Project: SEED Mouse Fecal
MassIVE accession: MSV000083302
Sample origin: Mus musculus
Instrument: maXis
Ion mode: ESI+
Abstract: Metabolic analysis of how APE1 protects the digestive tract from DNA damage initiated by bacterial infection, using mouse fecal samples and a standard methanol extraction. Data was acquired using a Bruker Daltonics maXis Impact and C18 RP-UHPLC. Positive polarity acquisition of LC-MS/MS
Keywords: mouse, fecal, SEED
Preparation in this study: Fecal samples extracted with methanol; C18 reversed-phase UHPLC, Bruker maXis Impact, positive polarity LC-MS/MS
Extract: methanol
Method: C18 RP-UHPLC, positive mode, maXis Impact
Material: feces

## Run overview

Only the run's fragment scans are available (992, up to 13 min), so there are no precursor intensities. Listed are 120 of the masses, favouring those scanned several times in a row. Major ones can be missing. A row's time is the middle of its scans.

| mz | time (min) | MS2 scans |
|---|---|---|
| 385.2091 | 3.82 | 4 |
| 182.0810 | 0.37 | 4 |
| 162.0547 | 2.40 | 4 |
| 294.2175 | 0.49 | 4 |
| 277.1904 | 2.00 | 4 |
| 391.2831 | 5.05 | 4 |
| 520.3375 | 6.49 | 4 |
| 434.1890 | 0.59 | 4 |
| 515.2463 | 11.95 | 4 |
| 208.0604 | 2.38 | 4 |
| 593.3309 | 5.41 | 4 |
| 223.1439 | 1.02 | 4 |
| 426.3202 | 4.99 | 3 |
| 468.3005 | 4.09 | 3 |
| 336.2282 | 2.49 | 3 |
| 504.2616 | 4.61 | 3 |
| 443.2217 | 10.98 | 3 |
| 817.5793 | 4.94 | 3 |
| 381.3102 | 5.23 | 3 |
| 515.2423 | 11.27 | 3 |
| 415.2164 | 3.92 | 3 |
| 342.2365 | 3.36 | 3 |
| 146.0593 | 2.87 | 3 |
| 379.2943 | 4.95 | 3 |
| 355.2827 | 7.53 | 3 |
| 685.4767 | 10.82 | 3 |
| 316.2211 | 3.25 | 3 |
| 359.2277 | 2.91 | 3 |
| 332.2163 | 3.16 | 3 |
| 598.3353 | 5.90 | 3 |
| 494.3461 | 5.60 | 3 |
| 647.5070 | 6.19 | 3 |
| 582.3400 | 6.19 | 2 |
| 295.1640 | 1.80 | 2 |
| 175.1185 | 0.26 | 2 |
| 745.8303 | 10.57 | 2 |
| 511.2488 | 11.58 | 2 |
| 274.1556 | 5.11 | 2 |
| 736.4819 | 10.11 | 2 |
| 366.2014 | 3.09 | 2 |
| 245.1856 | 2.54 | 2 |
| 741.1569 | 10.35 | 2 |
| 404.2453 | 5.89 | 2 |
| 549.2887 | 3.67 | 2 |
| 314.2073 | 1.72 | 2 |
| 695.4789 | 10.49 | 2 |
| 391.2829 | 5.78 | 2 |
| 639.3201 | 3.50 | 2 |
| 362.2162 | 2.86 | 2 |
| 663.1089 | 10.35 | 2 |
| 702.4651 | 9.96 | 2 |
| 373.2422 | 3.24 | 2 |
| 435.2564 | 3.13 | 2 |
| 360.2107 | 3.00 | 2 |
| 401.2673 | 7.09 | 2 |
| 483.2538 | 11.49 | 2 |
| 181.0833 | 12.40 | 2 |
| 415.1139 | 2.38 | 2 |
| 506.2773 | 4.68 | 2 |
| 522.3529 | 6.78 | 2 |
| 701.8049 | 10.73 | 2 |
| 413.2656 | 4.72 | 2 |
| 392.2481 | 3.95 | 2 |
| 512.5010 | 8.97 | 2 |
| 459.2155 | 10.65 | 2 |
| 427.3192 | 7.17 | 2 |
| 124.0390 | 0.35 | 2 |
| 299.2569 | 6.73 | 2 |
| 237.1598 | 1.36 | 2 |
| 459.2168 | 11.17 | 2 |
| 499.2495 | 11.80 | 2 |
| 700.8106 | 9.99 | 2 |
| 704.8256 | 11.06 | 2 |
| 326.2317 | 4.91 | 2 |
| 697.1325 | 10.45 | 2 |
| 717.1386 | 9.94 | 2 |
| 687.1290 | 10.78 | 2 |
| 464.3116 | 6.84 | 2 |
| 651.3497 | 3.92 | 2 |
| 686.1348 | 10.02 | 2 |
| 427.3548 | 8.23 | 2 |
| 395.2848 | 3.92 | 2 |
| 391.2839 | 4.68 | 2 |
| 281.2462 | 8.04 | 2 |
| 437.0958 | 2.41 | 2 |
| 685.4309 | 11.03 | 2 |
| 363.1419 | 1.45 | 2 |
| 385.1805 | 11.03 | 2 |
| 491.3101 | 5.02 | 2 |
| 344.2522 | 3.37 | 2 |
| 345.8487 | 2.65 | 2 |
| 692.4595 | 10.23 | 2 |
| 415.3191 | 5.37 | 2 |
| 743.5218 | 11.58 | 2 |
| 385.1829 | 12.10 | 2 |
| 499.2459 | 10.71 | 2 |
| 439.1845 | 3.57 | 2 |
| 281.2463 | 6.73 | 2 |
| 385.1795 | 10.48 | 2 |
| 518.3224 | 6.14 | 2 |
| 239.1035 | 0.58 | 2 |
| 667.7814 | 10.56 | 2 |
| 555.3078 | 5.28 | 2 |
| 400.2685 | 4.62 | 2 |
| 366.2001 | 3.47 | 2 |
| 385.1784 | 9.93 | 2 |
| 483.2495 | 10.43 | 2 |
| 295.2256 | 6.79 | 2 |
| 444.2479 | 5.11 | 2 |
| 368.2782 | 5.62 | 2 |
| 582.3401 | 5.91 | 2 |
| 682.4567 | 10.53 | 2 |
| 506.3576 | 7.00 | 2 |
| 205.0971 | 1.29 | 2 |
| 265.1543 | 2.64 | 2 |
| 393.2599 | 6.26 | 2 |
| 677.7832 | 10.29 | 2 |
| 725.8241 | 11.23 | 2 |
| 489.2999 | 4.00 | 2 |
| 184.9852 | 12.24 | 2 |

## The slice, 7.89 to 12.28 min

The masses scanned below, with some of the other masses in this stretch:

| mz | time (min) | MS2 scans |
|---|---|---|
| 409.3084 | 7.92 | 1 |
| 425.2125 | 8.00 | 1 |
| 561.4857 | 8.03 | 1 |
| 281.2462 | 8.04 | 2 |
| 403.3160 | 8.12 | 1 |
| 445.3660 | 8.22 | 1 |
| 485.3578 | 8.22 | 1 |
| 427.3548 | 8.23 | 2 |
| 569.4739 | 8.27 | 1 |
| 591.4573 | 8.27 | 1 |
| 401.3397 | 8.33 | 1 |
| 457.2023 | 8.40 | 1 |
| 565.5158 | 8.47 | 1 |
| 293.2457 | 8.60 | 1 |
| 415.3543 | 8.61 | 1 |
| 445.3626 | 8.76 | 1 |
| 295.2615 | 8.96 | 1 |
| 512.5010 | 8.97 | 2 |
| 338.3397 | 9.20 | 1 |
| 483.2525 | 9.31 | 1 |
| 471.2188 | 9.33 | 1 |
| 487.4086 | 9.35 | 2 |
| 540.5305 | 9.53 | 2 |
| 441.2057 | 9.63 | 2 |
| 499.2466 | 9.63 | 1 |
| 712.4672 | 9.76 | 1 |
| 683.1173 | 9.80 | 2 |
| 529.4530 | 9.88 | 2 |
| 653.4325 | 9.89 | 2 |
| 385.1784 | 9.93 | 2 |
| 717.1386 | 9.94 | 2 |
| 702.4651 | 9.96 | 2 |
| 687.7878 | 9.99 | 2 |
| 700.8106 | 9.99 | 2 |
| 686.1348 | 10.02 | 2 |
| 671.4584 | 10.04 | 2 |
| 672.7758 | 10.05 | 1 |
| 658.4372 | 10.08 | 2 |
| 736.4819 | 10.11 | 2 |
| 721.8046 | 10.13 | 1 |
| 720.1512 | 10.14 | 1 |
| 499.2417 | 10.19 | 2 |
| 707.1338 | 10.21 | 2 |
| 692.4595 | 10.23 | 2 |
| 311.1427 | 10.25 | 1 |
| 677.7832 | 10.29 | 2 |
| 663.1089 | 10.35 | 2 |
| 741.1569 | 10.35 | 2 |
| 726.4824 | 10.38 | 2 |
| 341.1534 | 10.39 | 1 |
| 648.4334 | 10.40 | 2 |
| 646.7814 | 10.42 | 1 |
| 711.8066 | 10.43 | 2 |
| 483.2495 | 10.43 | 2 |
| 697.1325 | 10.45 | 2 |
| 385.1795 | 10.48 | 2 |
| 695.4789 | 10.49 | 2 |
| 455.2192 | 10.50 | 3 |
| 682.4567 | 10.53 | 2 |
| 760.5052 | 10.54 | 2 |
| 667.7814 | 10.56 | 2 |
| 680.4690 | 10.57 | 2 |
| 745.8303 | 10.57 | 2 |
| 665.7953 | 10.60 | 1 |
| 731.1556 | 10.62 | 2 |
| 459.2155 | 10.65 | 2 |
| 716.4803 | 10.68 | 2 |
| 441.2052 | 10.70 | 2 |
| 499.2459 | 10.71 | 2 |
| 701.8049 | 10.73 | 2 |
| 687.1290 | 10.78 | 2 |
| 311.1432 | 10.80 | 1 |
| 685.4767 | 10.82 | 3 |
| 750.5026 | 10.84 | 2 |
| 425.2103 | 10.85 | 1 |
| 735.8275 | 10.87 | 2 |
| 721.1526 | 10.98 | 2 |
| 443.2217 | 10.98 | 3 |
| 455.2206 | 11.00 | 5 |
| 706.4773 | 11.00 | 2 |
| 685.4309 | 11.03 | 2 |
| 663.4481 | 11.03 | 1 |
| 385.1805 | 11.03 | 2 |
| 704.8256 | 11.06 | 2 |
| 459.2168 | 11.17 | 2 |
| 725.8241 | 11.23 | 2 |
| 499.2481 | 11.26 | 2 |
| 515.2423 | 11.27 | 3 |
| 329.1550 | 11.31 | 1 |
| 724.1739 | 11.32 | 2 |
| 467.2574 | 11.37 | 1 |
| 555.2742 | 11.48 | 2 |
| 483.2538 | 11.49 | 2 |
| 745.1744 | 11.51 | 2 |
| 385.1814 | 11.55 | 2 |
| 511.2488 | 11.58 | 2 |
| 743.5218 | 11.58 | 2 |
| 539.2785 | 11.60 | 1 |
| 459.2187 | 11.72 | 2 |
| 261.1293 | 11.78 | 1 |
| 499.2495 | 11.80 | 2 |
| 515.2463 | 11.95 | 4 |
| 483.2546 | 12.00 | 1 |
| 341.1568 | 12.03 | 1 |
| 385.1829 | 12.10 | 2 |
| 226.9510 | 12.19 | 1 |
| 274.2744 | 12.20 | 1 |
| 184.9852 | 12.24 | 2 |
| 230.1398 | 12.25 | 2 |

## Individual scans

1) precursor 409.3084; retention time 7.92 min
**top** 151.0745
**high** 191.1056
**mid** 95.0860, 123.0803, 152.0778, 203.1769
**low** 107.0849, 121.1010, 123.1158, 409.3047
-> Ion formula probably C28H41O2+. (p = 0.84).
Assigned peaks:
- 409.3047 C28H41O2+ (precursor)
- 191.1056 C12H15O2+
- 151.0745 C9H11O2+
- 123.1158 C9H15+
- 123.0803 C8H11O+
- 121.1010 C9H13+
- 107.0849 C8H11+
- 95.0860 C7H11+

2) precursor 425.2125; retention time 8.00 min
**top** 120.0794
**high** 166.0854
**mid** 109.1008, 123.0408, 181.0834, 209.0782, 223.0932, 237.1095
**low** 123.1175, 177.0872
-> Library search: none. No formula scored well. Low-mass fragments fit 120.0794 C8H10N+, 109.1008 C8H13+. Often a marker: 120.0794 (phenylalanine immonium); isomers are possible.

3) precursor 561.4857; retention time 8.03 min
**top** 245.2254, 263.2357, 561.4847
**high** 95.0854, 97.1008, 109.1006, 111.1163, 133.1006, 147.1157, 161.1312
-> The ion is C36H65O4+. (p = 1.00).
Assigned peaks:
- 561.4847 C36H65O4+ (precursor)
- 263.2357 C18H31O+
- 245.2254 C18H29+
- 161.1312 C12H17+
- 147.1157 C11H15+
- 133.1006 C10H13+
- 111.1163 C8H15+
- 109.1006 C8H13+
- 97.1008 C7H13+
- 95.0854 C7H11+

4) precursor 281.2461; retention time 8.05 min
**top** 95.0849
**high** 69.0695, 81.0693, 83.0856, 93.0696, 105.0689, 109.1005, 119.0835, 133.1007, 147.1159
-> The ion is C18H33O2+. (p = 1.00).
Assigned peaks:
- 147.1159 C11H15+
- 133.1007 C10H13+
- 109.1005 C8H13+ (loss of C10H20O2)
- 105.0689 C8H9+
- 95.0849 C7H11+ (loss of C11H22O2)
- 93.0696 C7H9+ (loss of C11H24O2)
- 83.0856 C6H11+ (loss of C12H22O2)
- 81.0693 C6H9+
- 69.0695 C5H9+

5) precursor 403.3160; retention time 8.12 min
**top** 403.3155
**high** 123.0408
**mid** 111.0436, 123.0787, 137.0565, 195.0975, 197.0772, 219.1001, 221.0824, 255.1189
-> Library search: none. No formula scored well. Low-mass fragments fit 111.0436 C6H7O2+.

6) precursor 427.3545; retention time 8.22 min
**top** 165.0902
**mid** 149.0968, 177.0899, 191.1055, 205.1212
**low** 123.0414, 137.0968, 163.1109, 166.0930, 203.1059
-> The ion is C29H47O2+. (p = 0.94).
Structure candidates for C29H46O2 [M+H]+, most likely first:
- CC(C)=CCCC(C)=CCCC(C)CCCC1(C)CCc2c(C)c(O)c(C)c(C)c2O1 (0.48)
- other (0.52)
Assigned peaks:
- 205.1212 C13H17O2+
- 203.1059 C13H15O2+
- 191.1055 C12H15O2+
- 177.0899 C11H13O2+
- 165.0902 C10H13O2+
- 163.1109 C11H15O+

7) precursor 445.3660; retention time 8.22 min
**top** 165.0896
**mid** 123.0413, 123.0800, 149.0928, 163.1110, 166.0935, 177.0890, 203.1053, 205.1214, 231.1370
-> Ion formula probably C29H49O3+. (p = 0.85).
Assigned peaks:
- 231.1370 C15H19O2+
- 205.1214 C13H17O2+
- 203.1053 C13H15O2+
- 165.0896 C10H13O2+
- 163.1110 C11H15O+
- 123.0800 C8H11O+

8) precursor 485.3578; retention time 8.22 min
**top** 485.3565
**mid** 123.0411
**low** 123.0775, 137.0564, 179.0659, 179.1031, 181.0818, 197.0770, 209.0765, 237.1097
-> The ion is C29H50NaO4+. This ion alone may not settle the call.

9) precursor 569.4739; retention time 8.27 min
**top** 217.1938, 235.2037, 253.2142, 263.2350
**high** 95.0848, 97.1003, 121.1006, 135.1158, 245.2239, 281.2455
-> Ion formula probably C34H65O6+. This ion alone may not settle the call. (p = 0.76).
Assigned peaks:
- 281.2455 C18H33O2+
- 263.2350 C18H31O+
- 253.2142 C16H29O2+
- 245.2239 C18H29+
- 235.2037 C16H27O+
- 217.1938 C16H25+
- 135.1158 C10H15+
- 121.1006 C9H13+
- 97.1003 C7H13+
- 95.0848 C7H11+

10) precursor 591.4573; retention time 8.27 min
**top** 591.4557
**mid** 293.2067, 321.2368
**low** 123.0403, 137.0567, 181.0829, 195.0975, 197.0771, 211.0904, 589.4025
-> Ion formula probably C34H64NaO6+. (p = 0.79).
Structure candidates for C34H64O6 [M+Na]+, most likely first:
- 4,7-di(nonanoyloxy)heptyl nonanoate, CCCCCCCCC(=O)OCCCC(CCCOC(=O)CCCCCCCC)OC(=O)CCCCCCCC (0.15)
- Takinolide dimer, CCCCCCCCCCCC1(CO)CCCC(=O)OC(CO)(CCCCCCCCCCC)CCCC(=O)O1 (0.12)
- other (0.73)
Assigned peaks:
- 591.4557 C34H64NaO6+ (precursor)
- 321.2368 C18H34NaO3+
- 293.2067 C16H30NaO3+
- 197.0771 C8H14NaO4+
- 195.0975 C9H16NaO3+
- 181.0829 C8H14NaO3+
- 137.0567 C6H10NaO2+
- 123.0403 C5H8NaO2+

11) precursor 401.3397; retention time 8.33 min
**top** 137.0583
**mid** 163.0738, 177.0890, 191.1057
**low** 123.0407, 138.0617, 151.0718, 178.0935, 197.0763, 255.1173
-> Ion formula probably C27H45O2+. A better scan would help confirm this. (p = 0.84).
Assigned peaks:
- 191.1057 C12H15O2+
- 163.0738 C10H11O2+
- 137.0583 C8H9O2+

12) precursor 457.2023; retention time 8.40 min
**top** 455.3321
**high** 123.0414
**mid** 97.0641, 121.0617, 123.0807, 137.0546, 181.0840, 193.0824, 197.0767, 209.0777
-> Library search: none. No formula scored well.

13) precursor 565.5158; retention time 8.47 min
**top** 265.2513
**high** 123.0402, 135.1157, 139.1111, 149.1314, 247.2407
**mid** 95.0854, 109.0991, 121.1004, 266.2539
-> The ion is C36H69O4+. (p = 1.00).
Assigned peaks:
- 265.2513 C18H33O+
- 247.2407 C18H31+
- 149.1314 C11H17+
- 139.1111 C9H15O+
- 135.1157 C10H15+
- 121.1004 C9H13+
- 95.0854 C7H11+

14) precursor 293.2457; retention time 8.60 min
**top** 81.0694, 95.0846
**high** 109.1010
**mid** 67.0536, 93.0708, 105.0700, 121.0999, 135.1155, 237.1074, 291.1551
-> Ion C19H33O2+, likely [M+H]+ of C19H32O2; structure open. (p = 0.88).
Assigned peaks:
- 135.1155 C10H15+ (loss of C9H18O2)
- 121.0999 C9H13+ (loss of C10H20O2)
- 109.1010 C8H13+ (loss of C11H20O2)
- 105.0700 C8H9+ (loss of C11H24O2)
- 95.0846 C7H11+ (loss of C12H22O2)
- 81.0694 C6H9+
- 67.0536 C5H7+

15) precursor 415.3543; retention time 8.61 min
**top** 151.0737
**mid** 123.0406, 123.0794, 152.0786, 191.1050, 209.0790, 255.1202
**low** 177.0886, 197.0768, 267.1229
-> Ion formula probably C28H47O2+. A better scan would help confirm this. (p = 0.81).
Structure candidates for C28H46O2 [M+H]+, most likely first:
- CC(C)=CCCC(C)CCCC(C)CCCC1(C)CCc2cc(O)c(C)c(C)c2O1 (0.20)
- CC(C)=CCCC(C)CCCC(C)CCCC1(C)CCc2c(C)c(O)cc(C)c2O1 (0.09)
- other (0.71)
Assigned peaks:
- 191.1050 C12H15O2+
- 151.0737 C9H11O2+
- 123.0794 C8H11O+

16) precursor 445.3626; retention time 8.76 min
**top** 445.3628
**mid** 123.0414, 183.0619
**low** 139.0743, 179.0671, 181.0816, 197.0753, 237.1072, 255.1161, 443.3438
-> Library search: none. No formula scored well.

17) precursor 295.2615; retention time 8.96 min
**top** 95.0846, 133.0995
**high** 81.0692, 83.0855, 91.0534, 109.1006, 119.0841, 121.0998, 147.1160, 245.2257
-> Ion C19H35O2+, likely [M+H]+ of C19H34O2; structure open. (p = 0.82). Class: Fatty Acyls.
Assigned peaks:
- 245.2257 C18H29+
- 147.1160 C11H15+
- 133.0995 C10H13+
- 121.0998 C9H13+ (loss of C10H22O2)
- 119.0841 C9H11+
- 109.1006 C8H13+ (loss of C11H22O2)
- 95.0846 C7H11+
- 91.0534 C7H7+
- 83.0855 C6H11+
- 81.0692 C6H9+

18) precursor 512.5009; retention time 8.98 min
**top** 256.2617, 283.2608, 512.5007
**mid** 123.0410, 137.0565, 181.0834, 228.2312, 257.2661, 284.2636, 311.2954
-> Ion formula probably C32H66NO3+. A better scan would help confirm this. (p = 0.78).
Assigned peaks:
- 512.5007 C32H66NO3+ (precursor)
- 283.2608 C18H35O2+
- 256.2617 C16H34NO+
- 228.2312 C14H30NO+

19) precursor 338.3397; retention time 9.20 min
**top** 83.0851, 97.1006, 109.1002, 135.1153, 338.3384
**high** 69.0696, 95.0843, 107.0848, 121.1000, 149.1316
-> A weak lead: FA 22:1 amide, C22H43NO, [M+H]+. (p = 0.65).
Assigned peaks:
- 338.3384 C22H44NO+ (precursor)
- 149.1316 C11H17+
- 135.1153 C10H15+
- 121.1000 C9H13+
- 109.1002 C8H13+
- 107.0848 C8H11+
- 97.1006 C7H13+
- 95.0843 C7H11+
- 83.0851 C6H11+
- 69.0696 C5H9+

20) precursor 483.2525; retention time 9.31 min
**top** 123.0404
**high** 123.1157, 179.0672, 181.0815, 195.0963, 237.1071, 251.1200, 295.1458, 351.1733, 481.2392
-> Ion formula probably C23H40NaO9+. A better scan would help confirm this. (p = 0.68).
Assigned peaks:
- 179.0672 C8H12NaO3+
- 123.1157 C9H15+
- 123.0404 C5H8NaO2+

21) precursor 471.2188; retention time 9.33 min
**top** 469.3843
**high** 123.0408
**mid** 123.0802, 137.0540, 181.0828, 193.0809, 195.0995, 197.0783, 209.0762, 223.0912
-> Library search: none. No formula scored well. Low-mass fragments fit 123.0802 C8H11O+.

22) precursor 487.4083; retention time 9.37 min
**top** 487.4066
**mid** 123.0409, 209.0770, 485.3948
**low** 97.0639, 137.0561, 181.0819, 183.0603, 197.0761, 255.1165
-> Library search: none. No formula scored well.

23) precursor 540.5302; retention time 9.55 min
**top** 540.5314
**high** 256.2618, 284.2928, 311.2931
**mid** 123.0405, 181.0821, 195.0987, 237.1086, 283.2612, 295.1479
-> Ion formula probably C34H70NO3+. A better scan would help confirm this. (p = 0.70).
Assigned peaks:
- 540.5314 C34H70NO3+ (precursor)
- 311.2931 C20H39O2+
- 284.2928 C18H38NO+
- 283.2612 C18H35O2+
- 256.2618 C16H34NO+

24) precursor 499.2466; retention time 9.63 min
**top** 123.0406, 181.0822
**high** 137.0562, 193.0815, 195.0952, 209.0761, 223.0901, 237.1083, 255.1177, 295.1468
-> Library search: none. No formula scored well.

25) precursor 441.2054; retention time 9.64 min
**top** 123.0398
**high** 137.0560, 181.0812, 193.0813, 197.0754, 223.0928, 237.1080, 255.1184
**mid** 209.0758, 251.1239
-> Ion formula probably C20H34NaO9+. A better scan would help confirm this. (p = 0.80).
Assigned peaks:
- 255.1184 C11H20NaO5+ (loss of C9H14O4)
- 251.1239 C12H20NaO4+ (loss of C8H14O5)
- 237.1080 C11H18NaO4+
- 223.0928 C10H16NaO4+
- 137.0560 C6H10NaO2+

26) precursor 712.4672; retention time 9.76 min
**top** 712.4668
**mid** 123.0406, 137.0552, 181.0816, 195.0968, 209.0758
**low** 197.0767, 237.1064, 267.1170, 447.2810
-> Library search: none. No formula scored well.

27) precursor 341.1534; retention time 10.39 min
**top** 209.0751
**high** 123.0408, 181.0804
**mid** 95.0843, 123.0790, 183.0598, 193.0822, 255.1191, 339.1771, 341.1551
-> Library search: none. No formula scored well. Low-mass fragments fit 95.0843 C7H11+.

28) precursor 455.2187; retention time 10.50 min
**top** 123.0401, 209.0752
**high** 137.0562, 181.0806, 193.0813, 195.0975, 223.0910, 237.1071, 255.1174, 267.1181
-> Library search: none. No formula scored well.

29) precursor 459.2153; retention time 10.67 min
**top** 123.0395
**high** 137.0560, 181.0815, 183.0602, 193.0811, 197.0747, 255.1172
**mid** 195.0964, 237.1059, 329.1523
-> Reads as magnesium adduct ion (MgC16H38N3O8Cl+). A better scan would help confirm this. (p = 0.70)

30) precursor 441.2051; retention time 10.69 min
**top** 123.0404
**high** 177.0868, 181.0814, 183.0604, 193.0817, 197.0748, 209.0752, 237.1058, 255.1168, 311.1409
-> Ion formula probably C20H34NaO9+. A better scan would help confirm this. Much of the strong signal is not assigned to this ion.

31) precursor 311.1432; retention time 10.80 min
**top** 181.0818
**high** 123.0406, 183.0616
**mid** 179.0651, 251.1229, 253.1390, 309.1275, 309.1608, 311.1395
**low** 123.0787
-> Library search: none. No formula scored well. Precursor loses C2H4O2 to 251.1229.

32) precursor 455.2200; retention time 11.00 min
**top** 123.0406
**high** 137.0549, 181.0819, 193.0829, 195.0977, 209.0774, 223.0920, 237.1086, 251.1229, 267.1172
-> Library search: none. No formula scored well.

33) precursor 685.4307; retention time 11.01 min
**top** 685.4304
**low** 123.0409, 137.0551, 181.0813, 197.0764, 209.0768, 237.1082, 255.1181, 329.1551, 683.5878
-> Ion formula probably C42H63NaO4P+. This ion alone may not settle the call.

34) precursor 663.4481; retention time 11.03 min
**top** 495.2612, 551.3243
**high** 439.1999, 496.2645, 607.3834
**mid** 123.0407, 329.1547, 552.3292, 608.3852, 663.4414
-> [M+H]+ of C42H63O4P; a weak lead is Tris(2,4-di-tert-butylphenyl)phosphate, CC(C)(C)c1ccc(OP(=O)(Oc2ccc(C(C)(C)C)cc2C(C)(C)C)Oc2ccc(C(C)(C)C)cc2C(C)(C)C)c(C(C)(C)C)c1 or something close to it. A better scan would help confirm this. (p = 0.53).
Structure candidates for C42H63O4P [M+H]+, most likely first:
- Tris(2,4-di-tert-butylphenyl)phosphate, CC(C)(C)c1ccc(OP(=O)(Oc2ccc(C(C)(C)C)cc2C(C)(C)C)Oc2ccc(C(C)(C)C)cc2C(C)(C)C)c(C(C)(C)C)c1 (0.38)
- tris(2,6-ditert-butylphenyl) phosphate, CC(C)(C)c1cccc(C(C)(C)C)c1OP(=O)(Oc1c(C(C)(C)C)cccc1C(C)(C)C)Oc1c(C(C)(C)C)cccc1C(C)(C)C (0.04)
- other (0.58)
Assigned peaks:
- 551.3243 C34H48O4P+ (loss of C8H16)
- 495.2612 C30H40O4P+ (loss of C12H24)
- 439.1999 C26H32O4P+

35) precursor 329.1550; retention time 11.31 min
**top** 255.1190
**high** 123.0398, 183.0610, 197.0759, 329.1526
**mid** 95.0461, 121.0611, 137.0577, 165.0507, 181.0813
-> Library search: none. No formula scored well.

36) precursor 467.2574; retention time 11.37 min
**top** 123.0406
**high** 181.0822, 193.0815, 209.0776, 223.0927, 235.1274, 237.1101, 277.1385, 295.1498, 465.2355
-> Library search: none. No formula scored well.

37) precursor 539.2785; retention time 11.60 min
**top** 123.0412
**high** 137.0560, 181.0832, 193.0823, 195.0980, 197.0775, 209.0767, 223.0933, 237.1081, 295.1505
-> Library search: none. Candidate ion formulas, none certain: C26H44NaO10+ 0.11.

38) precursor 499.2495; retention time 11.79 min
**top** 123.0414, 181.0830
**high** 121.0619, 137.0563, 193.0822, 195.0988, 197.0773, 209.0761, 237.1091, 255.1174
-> Ion formula probably C23H40NaO10+. A better scan would help confirm this. (p = 0.73).
Assigned peaks:
- 237.1091 C11H18NaO4+
- 197.0773 C8H14NaO4+
- 195.0988 C9H16NaO3+
- 193.0822 C9H14NaO3+
- 181.0830 C8H14NaO3+
- 137.0563 C6H10NaO2+
- 123.0414 C5H8NaO2+
- 121.0619 C6H10NaO+

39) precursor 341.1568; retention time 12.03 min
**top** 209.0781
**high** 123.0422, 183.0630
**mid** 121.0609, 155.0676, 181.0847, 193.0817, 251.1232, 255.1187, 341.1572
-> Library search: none. No formula scored well.

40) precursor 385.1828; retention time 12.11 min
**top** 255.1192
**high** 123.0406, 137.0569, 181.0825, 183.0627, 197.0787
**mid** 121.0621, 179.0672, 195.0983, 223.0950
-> Ion formula probably C17H30NaO8+. (p = 0.60).
Assigned peaks:
- 255.1192 C11H20NaO5+ (loss of C6H10O3)
- 195.0983 C9H16NaO3+ (loss of C8H14O5)
- 183.0627 C7H12NaO4+
- 181.0825 C8H14NaO3+
- 179.0672 C8H12NaO3+
- 137.0569 C6H10NaO2+
- 123.0406 C5H8NaO2+
- 121.0621 C6H10NaO+

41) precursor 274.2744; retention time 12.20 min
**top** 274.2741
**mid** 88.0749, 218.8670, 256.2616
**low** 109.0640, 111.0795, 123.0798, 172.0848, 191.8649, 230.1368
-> Ion formula probably C16H36NO2+. A better scan would help confirm this.

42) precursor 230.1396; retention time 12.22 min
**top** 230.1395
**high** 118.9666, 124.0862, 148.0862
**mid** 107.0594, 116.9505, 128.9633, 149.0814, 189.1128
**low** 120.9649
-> Ion formula probably C12H16N5+. A better scan would help confirm this. (p = 0.81).
Assigned peaks:
- 230.1395 C12H16N5+ (precursor)
- 189.1128 C10H13N4+ (loss of C2H3N)
- 149.0814 C7H9N4+ (loss of C5H7N)
- 148.0862 C8H10N3+ (loss of C4H6N2)
- 124.0862 C6H10N3+ (loss of C6H6N2)
- 107.0594 C6H7N2+ (loss of C6H9N3)

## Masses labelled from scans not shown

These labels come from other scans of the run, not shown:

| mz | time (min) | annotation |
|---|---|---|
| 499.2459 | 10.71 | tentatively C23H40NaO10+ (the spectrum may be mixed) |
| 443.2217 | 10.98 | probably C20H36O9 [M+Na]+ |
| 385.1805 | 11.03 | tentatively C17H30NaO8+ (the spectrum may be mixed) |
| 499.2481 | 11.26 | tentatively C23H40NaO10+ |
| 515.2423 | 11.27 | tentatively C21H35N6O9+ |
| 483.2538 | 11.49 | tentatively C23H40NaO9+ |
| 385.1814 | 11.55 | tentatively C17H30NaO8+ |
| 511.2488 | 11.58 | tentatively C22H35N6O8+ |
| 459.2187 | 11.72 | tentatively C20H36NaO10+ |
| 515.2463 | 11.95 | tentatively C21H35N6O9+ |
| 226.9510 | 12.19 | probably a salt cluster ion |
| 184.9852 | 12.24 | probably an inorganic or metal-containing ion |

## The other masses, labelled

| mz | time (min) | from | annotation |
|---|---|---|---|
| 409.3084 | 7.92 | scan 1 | tentatively C28H41O2+ |
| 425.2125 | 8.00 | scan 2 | unknown |
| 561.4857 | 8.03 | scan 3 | C36H65O4+ |
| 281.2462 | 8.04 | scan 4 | C18H33O2+ |
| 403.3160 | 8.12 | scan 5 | unknown |
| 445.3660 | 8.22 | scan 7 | tentatively C29H49O3+ |
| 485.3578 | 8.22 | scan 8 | probably C29H50NaO4+ |
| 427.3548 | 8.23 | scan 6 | C29H47O2+ |
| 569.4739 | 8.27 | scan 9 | tentatively C34H65O6+ |
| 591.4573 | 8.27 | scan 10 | tentatively C34H64NaO6+ |
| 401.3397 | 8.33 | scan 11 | tentatively C27H45O2+ |
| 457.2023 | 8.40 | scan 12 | unknown |
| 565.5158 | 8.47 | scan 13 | C36H69O4+ |
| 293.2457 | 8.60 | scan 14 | probably C19H32O2 [M+H]+ |
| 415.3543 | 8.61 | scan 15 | tentatively C28H47O2+ |
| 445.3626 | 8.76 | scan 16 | unknown |
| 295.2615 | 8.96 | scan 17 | probably C19H34O2 [M+H]+ |
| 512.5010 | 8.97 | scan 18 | tentatively C32H66NO3+ |
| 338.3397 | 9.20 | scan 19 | tentatively FA 22:1 amide, C22H43NO [M+H]+, usually a lab contaminant |
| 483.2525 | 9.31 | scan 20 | tentatively C23H40NaO9+ |
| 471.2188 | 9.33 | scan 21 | unknown |
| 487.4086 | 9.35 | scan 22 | unknown |
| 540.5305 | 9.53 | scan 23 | tentatively C34H70NO3+ |
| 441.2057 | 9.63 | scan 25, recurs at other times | tentatively C20H34NaO9+ (perhaps background, or a peak's tail) |
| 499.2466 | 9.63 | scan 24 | unknown |
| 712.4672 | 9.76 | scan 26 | unknown |
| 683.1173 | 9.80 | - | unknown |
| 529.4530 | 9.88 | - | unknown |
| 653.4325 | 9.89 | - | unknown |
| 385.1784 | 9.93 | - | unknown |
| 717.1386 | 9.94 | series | probably a PEG-type polymer or detergent, in a series 44.026 Da apart in neutral mass |
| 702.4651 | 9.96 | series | probably a PEG-type polymer or detergent, in a series 44.026 Da apart in neutral mass |
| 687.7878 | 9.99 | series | probably a PEG-type polymer or detergent, in a series 44.026 Da apart in neutral mass |
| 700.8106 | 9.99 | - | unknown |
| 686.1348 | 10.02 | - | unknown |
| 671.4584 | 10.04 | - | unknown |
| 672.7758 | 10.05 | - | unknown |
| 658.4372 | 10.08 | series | probably a PEG-type polymer or detergent, in a series 44.026 Da apart in neutral mass |
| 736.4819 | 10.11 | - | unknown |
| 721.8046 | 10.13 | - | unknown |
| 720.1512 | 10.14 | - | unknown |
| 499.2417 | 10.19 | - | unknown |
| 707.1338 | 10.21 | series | probably a PEG-type polymer or detergent, in a series 44.026 Da apart in neutral mass |
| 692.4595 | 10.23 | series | probably a PEG-type polymer or detergent, in a series 44.026 Da apart in neutral mass |
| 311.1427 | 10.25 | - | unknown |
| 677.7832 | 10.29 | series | probably a PEG-type polymer or detergent, in a series 44.026 Da apart in neutral mass |
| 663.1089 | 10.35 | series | probably a PEG-type polymer or detergent, in a series 44.026 Da apart in neutral mass |
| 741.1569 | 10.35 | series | probably a PEG-type polymer or detergent, in a series 44.026 Da apart in neutral mass |
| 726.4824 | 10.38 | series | probably a PEG-type polymer or detergent, in a series 44.026 Da apart in neutral mass |
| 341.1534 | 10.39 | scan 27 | unknown |
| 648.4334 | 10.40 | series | probably a PEG-type polymer or detergent, in a series 44.026 Da apart in neutral mass |
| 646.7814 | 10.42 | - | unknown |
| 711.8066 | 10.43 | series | probably a PEG-type polymer or detergent, in a series 44.026 Da apart in neutral mass |
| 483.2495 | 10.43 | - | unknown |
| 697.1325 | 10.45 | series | probably a PEG-type polymer or detergent, in a series 44.026 Da apart in neutral mass |
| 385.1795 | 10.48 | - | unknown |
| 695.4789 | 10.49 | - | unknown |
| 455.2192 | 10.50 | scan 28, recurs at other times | unknown (perhaps background, or a peak's tail) |
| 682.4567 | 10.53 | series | probably a PEG-type polymer or detergent, in a series 44.026 Da apart in neutral mass |
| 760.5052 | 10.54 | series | probably a PEG-type polymer or detergent, in a series 44.026 Da apart in neutral mass |
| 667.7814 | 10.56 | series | probably a PEG-type polymer or detergent, in a series 44.026 Da apart in neutral mass |
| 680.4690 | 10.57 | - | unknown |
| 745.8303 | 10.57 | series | probably a PEG-type polymer or detergent, in a series 44.026 Da apart in neutral mass |
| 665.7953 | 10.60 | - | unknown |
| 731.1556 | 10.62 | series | probably a PEG-type polymer or detergent, in a series 44.026 Da apart in neutral mass |
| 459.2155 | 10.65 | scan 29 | probably a magnesium adduct ion |
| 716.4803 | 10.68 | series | probably a PEG-type polymer or detergent, in a series 44.026 Da apart in neutral mass |
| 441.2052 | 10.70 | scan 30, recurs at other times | tentatively C20H34NaO9+ (the spectrum may be mixed) (perhaps background, or a peak's tail) |
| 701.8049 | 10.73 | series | probably a PEG-type polymer or detergent, in a series 44.026 Da apart in neutral mass |
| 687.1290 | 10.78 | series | probably a PEG-type polymer or detergent, in a series 44.026 Da apart in neutral mass |
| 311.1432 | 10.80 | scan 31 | unknown |
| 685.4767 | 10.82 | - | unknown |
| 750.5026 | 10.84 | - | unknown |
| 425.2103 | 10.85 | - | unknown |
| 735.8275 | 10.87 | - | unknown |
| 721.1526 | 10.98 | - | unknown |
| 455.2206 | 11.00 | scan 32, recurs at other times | unknown (perhaps background, or a peak's tail) |
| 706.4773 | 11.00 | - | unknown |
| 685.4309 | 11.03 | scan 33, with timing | probably [M+Na]+ of the molecule that gives 663.4481 (tentatively Tris(2,4-di-tert-butylphenyl)phosphate or an isomer), usually a lab contaminant |
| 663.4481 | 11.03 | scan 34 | tentatively Tris(2,4-di-tert-butylphenyl)phosphate or an isomer, C42H63O4P [M+H]+, usually a lab contaminant |
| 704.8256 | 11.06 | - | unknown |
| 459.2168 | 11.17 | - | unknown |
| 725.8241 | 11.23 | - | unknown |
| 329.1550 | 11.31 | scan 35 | unknown |
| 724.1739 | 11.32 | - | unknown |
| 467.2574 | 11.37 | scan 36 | unknown |
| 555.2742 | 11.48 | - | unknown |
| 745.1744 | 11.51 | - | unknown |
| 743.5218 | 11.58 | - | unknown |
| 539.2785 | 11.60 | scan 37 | unknown |
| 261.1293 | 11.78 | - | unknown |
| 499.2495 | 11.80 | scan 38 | tentatively C23H40NaO10+ |
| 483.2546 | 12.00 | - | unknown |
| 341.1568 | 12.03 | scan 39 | unknown |
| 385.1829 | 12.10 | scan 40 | tentatively C17H30NaO8+ |
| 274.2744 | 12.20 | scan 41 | tentatively C16H36NO2+ |
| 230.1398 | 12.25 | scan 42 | tentatively C12H16N5+ |

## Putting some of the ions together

- At 11.03 min, 2 masses probably come from one molecule, tentatively Tris(2,4-di-tert-butylphenyl)phosphate or an isomer (C42H63O4P), usually a lab contaminant: 663.4481 [M+H]+ and 685.4309 [M+Na]+.